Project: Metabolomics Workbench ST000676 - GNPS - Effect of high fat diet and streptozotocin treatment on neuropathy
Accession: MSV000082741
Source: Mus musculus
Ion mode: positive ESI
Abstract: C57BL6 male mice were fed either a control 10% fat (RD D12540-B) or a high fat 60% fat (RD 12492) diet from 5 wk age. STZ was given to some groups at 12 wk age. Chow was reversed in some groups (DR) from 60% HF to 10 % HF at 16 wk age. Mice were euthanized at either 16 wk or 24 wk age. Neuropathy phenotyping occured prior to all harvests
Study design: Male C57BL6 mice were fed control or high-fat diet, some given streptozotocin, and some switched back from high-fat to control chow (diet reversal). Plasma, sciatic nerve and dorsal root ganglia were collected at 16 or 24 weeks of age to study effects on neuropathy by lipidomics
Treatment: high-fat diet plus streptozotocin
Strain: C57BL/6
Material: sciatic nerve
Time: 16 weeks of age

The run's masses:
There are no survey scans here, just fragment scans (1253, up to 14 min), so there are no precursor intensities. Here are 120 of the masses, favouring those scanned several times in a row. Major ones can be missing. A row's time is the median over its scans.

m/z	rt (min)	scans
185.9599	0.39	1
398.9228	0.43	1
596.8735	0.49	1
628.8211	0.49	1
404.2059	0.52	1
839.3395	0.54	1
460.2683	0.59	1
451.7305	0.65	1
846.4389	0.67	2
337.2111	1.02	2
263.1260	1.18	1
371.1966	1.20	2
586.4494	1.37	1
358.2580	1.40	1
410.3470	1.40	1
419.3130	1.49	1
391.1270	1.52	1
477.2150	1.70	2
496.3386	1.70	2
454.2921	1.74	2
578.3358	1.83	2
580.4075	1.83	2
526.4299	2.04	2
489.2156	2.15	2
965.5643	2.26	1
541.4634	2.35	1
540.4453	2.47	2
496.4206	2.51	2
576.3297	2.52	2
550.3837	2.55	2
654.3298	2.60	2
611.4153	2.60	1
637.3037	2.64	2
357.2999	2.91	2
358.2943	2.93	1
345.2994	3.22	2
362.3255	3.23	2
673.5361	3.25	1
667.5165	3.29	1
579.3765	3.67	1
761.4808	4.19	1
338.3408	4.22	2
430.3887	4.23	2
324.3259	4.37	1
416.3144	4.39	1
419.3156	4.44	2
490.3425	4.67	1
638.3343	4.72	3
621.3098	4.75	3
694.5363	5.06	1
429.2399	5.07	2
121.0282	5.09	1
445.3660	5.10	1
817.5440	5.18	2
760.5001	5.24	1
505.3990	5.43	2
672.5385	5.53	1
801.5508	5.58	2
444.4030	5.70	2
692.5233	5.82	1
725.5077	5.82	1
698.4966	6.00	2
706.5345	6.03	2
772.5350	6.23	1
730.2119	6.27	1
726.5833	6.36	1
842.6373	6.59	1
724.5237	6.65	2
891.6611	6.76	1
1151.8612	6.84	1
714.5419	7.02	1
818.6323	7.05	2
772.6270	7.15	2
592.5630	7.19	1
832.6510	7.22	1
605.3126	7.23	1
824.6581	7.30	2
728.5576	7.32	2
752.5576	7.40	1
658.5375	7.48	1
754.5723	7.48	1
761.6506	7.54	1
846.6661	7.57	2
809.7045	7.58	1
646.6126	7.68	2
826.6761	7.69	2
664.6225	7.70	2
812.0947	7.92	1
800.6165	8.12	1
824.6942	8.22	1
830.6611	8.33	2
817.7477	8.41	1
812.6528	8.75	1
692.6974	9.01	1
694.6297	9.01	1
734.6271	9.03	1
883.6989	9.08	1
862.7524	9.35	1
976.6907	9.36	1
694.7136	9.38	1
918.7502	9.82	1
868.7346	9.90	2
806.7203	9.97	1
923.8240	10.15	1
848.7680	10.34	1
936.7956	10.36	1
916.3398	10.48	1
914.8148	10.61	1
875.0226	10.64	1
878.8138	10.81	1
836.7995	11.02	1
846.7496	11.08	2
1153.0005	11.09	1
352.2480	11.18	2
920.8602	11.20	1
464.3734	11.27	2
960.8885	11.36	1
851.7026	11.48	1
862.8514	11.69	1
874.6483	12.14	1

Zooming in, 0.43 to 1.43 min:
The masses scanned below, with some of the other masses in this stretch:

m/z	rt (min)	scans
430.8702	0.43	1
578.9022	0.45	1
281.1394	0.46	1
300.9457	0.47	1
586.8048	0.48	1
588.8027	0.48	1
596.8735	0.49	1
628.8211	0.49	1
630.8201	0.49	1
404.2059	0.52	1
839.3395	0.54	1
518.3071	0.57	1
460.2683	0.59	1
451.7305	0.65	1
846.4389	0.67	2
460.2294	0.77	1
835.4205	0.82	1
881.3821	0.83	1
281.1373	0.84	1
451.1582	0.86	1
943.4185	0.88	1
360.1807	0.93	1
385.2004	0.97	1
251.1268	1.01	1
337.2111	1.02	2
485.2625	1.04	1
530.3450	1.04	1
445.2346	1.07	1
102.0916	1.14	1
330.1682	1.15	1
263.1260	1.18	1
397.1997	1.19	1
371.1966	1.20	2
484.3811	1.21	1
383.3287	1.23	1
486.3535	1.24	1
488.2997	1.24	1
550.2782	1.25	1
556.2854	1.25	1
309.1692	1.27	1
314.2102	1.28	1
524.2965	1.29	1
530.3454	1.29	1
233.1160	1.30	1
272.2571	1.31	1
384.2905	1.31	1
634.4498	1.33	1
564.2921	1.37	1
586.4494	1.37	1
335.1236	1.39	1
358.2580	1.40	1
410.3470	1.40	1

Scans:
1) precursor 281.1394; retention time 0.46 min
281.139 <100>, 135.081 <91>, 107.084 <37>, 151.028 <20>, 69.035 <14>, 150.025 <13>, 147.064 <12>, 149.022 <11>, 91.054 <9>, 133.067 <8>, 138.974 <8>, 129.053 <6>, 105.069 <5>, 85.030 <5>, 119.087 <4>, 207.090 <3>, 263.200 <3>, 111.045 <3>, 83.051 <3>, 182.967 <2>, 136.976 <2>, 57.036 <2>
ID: Ion formula probably C15H21O5+. A better scan would help confirm this. Estimated probability 0.79.
Peaks: 91.054 C7H7+; 105.069 C8H9+; 135.081 C9H11O+; 147.064 C6H11O4+; 149.022 C8H5O3+; 281.139 C15H21O5+ precursor

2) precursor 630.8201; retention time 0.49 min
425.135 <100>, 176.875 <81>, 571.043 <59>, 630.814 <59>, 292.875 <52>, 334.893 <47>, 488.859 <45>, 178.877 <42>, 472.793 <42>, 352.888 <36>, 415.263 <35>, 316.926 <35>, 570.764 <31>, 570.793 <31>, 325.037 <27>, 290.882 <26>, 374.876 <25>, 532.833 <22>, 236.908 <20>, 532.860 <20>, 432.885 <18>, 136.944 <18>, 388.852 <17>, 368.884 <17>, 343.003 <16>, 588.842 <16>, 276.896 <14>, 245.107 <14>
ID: Likely inorganic or metal-containing ion. Estimated probability 0.65.

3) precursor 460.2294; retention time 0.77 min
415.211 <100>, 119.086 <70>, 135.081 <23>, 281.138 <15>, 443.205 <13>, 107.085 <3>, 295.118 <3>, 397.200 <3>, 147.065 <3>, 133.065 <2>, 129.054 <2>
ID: C25H34NO7+; most likely C25H30O7 as [M+NH4]+. No structure assigned. Estimated probability 0.94.
Peaks: 119.086 C9H11+; 135.081 C9H11O+; 281.138 C15H21O5+; 415.211 C24H31O6+ loss of CH3NO; 443.205 C25H31O7+ loss of NH3

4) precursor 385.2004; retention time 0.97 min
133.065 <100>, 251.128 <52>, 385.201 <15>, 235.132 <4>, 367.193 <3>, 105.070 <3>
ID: The ion is C23H29O5+. Estimated probability 0.99.
Peaks: 133.065 C9H9O+; 251.128 C14H19O4+; 385.201 C23H29O5+ precursor

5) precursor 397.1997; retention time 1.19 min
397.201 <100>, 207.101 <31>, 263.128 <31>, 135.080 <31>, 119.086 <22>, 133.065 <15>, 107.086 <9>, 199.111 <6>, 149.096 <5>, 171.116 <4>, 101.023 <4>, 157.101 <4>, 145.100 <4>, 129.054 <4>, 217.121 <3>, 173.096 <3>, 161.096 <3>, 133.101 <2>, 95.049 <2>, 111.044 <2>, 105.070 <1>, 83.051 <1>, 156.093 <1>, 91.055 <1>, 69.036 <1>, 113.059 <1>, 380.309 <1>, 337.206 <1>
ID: Ion formula probably C24H29O5+. Estimated probability 0.58.
Peaks: 95.049 C6H7O+; 101.023 C4H5O3+; 105.070 C8H9+; 107.086 C8H11+; 111.044 C6H7O2+; 119.086 C9H11+; 129.054 C6H9O3+; 133.065 C9H9O+; 133.101 C10H13+; 135.080 C9H11O+; 145.100 C11H13+; 149.096 C10H13O+; 157.101 C12H13+; 161.096 C11H13O+; 171.116 C13H15+; 173.096 C12H13O+; 199.111 C14H15O+; 207.101 C12H15O3+; 217.121 C14H17O2+; 263.128 C15H19O4+; 397.201 C24H29O5+ precursor
Ranked candidates for C24H30O6 [M+H-H2O]+: Dimethyldibenzylidene sorbitol, Cc1ccc(C2OC3COC(c4ccc(C)c(C)c4)OC3C(C(O)CO)O2)cc1C (0.10); Cc1cc(C)cc(C2OC3COC(c4cc(C)cc(C)c4)OC3C(C(O)CO)O2)c1 (0.03); not listed (0.87)

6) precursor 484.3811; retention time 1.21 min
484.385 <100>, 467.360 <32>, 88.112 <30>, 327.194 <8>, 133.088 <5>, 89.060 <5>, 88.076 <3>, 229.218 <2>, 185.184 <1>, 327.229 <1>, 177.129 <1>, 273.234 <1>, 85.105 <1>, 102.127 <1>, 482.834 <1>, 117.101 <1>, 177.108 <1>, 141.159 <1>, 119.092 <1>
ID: Low-mass fragments fit 89.060 C4H9O2+, 88.112 C5H14N+, 88.076 C4H10NO+. Possible markers: 89.060 (polyethylene glycol unit). No formula scored well. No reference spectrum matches.

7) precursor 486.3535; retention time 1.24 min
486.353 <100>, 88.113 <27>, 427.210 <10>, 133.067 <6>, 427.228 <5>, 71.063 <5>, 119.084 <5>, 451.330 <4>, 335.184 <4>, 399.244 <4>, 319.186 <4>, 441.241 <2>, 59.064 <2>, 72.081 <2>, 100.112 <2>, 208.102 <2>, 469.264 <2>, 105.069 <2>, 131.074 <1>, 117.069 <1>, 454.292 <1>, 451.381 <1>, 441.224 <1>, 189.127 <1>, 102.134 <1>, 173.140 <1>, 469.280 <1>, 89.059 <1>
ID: Low-mass fragments fit 105.069 C8H9+, 100.112 C6H14N+, 88.113 C5H14N+, 72.081 C4H10N+. No formula scored well. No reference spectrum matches.

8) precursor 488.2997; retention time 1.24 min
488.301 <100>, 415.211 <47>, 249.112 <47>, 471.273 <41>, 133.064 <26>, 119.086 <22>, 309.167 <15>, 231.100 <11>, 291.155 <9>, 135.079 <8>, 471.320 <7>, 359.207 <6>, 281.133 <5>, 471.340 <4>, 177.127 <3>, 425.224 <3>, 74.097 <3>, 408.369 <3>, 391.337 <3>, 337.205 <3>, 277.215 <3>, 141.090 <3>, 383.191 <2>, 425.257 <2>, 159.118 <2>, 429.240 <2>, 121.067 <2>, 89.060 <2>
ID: Ion formula probably C28H42NO6+. Estimated probability 0.89.
Peaks: 133.064 C9H9O+; 141.090 C8H13O2+; 177.127 C12H17O+; 231.100 C14H15O3+; 249.112 C14H17O4+; 277.215 C18H29O2+; 309.167 C17H25O5+; 359.207 C21H29NO4+•; 415.211 C24H31O6+ loss of C4H11N; 471.273 C28H39O6+ loss of NH3; 488.301 C28H42NO6+ precursor

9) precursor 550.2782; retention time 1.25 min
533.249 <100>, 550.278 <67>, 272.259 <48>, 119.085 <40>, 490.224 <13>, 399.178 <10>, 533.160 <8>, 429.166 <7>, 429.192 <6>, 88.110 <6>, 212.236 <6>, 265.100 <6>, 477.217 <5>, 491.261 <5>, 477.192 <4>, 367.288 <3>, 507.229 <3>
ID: Ion formula probably C32H40NO7+. Estimated probability 0.58.
Peaks: 119.085 C9H11+; 265.100 C21H13+; 399.178 C23H27O6+; 429.192 C24H29O7+; 477.192 C28H29O7+ loss of C4H11N; 490.224 C29H32NO6+ loss of C3H8O; 533.249 C32H37O7+ loss of NH3; 550.278 C32H40NO7+ precursor

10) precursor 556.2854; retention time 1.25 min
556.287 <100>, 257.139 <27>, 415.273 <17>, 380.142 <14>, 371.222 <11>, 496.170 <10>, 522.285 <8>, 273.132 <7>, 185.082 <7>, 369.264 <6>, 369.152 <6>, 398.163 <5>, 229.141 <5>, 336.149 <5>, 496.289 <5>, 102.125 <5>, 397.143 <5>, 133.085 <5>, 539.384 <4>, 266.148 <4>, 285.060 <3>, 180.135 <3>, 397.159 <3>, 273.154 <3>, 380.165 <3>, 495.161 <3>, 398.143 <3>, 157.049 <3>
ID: Ion formula probably C29H43NNaO8+. Another ion of the same compound would help confirm this. Estimated probability 0.75.
Peaks: 157.049 C7H9O4+; 180.135 C9H19NNaO+; 229.141 C10H22NaO4+; 257.139 C13H21O5+; 285.060 C12H13O8+; 369.264 C21H37O5+; 371.222 C23H31O4+; 380.142 C17H25NaO8+•; 397.159 C21H26NaO6+; 415.273 C25H37NO4+•; 556.287 C29H43NNaO8+ precursor

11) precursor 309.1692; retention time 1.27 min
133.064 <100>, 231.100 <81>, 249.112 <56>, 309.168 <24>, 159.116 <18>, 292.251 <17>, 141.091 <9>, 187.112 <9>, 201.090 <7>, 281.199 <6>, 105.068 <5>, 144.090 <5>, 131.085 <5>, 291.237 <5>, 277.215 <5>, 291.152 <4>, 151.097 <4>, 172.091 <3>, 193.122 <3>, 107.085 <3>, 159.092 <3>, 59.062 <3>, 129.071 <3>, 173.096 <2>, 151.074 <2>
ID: C17H25O5+; most likely C17H24O5 as [M+H]+. No structure assigned. Estimated probability 0.84.
Peaks: 131.085 C10H11+; 133.064 C9H9O+; 141.091 C8H13O2+; 159.116 C12H15+; 187.112 C13H15O+; 231.100 C14H15O3+; 249.112 C14H17O4+ loss of C3H8O; 309.168 C17H25O5+ precursor

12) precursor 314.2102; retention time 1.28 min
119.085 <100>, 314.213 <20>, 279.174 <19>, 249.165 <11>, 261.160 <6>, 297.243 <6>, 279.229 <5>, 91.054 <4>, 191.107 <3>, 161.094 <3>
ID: C20H28NO2+; most likely C20H24O2 as [M+NH4]+. No structure assigned. Estimated probability 0.79.
Peaks: 91.054 C7H7+; 119.085 C9H11+; 249.165 C19H21+; 279.174 C20H23O+ loss of H2O + NH3; 314.213 C20H28NO2+ precursor

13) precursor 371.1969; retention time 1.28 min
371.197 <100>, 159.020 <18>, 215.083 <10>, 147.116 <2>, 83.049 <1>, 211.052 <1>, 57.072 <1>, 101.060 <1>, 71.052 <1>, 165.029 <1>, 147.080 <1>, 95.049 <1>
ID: Likely metal adduct ion. Estimated probability 0.51.

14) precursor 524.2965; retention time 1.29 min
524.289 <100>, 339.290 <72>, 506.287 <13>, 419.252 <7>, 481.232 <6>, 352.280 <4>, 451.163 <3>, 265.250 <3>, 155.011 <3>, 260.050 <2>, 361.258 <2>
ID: Neutral losses: H2O to 506.287. Candidate ion formulas, none certain: C26H42N3O8+, score 0.15. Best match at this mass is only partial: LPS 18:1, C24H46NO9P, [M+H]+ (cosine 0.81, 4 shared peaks). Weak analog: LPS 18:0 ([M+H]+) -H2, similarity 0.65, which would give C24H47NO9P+.

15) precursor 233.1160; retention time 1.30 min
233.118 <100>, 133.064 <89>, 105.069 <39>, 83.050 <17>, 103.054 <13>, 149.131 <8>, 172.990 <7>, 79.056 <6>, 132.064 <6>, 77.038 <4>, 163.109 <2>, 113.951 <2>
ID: Ion formula probably C14H17O3+. Estimated probability 0.73.
Peaks: 77.038 C6H5+; 103.054 C8H7+; 105.069 C8H9+; 133.064 C9H9O+; 233.118 C14H17O3+ precursor

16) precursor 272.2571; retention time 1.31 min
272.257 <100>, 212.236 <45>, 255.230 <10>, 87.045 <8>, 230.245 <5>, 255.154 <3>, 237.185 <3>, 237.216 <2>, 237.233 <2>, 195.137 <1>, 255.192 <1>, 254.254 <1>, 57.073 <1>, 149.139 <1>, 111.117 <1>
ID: Neutral losses: NH3 to 255.230, C2H4O2 to 212.236. Candidate ion formulas, none certain: C16H34NO2+, score 0.88. The first would be C16H33NO2 as [M+H]+. Under C16H34NO2+: assigned product ions: 255.230 C16H31O2+, 212.236 C14H30N+, 87.045 C4H7O2+. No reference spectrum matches.

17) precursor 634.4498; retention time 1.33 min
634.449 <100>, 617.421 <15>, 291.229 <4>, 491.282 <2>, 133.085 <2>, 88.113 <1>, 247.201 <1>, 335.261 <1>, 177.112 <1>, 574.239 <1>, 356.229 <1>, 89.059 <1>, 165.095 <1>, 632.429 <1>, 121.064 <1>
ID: Ion formula probably C33H64NO10+. The call may need more than this one scan.

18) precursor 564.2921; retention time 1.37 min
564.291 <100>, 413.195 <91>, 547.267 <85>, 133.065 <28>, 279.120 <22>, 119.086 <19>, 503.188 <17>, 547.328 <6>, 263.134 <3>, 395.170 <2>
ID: C33H42NO7+; most likely C33H38O7 as [M+NH4]+. No structure assigned. Estimated probability 0.77.
Peaks: 119.086 C9H11+; 133.065 C9H9O+; 413.195 C24H29O6+; 547.267 C33H39O7+ loss of NH3; 564.291 C33H42NO7+ precursor

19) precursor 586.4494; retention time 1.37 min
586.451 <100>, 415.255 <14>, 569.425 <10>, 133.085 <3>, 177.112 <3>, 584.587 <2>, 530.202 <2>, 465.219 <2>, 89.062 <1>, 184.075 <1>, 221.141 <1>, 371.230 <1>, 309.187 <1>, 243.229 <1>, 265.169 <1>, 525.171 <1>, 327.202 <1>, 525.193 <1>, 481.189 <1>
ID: C29H64NO10+; most likely C29H60O10 as [M+NH4]+. No structure assigned. Estimated probability 0.86. Likely class: Organooxygen compounds. A better scan would help confirm this.
Peaks: 177.112 C8H17O4+; 184.075 C12H10NO+; 327.202 C14H31O8+; 415.255 C18H39O10+; 569.425 C29H61O10+ loss of NH3; 586.451 C29H64NO10+ precursor
Ranked candidates for C29H60O10 [M+NH4]+: CCCCCCCCCCCOCCOCCOCCOCCOCCOCCOCCOCCOCCO (0.44); not listed (0.56)

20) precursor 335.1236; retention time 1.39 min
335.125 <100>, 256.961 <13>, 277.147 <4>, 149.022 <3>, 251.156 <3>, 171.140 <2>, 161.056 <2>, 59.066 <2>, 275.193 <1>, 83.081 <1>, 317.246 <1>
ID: Ion formula probably C19H20NaO4+. Another ion of the same compound would help confirm this.

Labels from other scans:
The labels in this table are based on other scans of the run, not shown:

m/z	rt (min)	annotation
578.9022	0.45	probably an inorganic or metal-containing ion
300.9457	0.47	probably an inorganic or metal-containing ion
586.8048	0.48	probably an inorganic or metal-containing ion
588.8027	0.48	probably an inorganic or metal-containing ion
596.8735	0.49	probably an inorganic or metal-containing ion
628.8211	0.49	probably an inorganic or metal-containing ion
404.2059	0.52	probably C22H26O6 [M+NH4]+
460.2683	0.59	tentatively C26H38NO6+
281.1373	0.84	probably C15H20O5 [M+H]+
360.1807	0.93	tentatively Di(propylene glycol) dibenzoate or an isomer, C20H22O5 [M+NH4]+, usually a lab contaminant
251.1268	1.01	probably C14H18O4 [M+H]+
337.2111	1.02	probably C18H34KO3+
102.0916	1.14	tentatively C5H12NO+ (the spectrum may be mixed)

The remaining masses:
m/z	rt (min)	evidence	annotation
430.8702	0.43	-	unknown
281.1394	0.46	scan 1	tentatively C15H21O5+
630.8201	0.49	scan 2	probably an inorganic or metal-containing ion
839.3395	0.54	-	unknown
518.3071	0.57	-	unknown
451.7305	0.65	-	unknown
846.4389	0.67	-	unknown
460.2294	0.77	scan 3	probably C25H30O7 [M+NH4]+
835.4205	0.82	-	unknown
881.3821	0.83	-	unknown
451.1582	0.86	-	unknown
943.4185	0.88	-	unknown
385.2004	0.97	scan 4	C23H29O5+
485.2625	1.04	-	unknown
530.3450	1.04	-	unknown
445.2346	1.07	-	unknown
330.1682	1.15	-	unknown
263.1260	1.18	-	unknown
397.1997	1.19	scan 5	tentatively C24H29O5+
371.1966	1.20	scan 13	probably a metal adduct ion
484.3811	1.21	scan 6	unknown
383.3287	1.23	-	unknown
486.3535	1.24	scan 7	unknown
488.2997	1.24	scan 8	tentatively C28H42NO6+
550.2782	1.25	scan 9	tentatively C32H40NO7+
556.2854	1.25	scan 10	tentatively C29H43NNaO8+
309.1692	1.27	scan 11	probably C17H24O5 [M+H]+
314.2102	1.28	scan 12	probably C20H24O2 [M+NH4]+
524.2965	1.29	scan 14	unknown
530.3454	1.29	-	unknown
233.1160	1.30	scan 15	tentatively C14H17O3+
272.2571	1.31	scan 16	unknown
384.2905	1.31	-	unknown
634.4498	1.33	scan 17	tentatively C33H64NO10+
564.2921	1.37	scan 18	probably C33H38O7 [M+NH4]+
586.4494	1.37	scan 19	probably C29H60O10 [M+NH4]+
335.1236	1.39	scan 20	tentatively C19H20NaO4+
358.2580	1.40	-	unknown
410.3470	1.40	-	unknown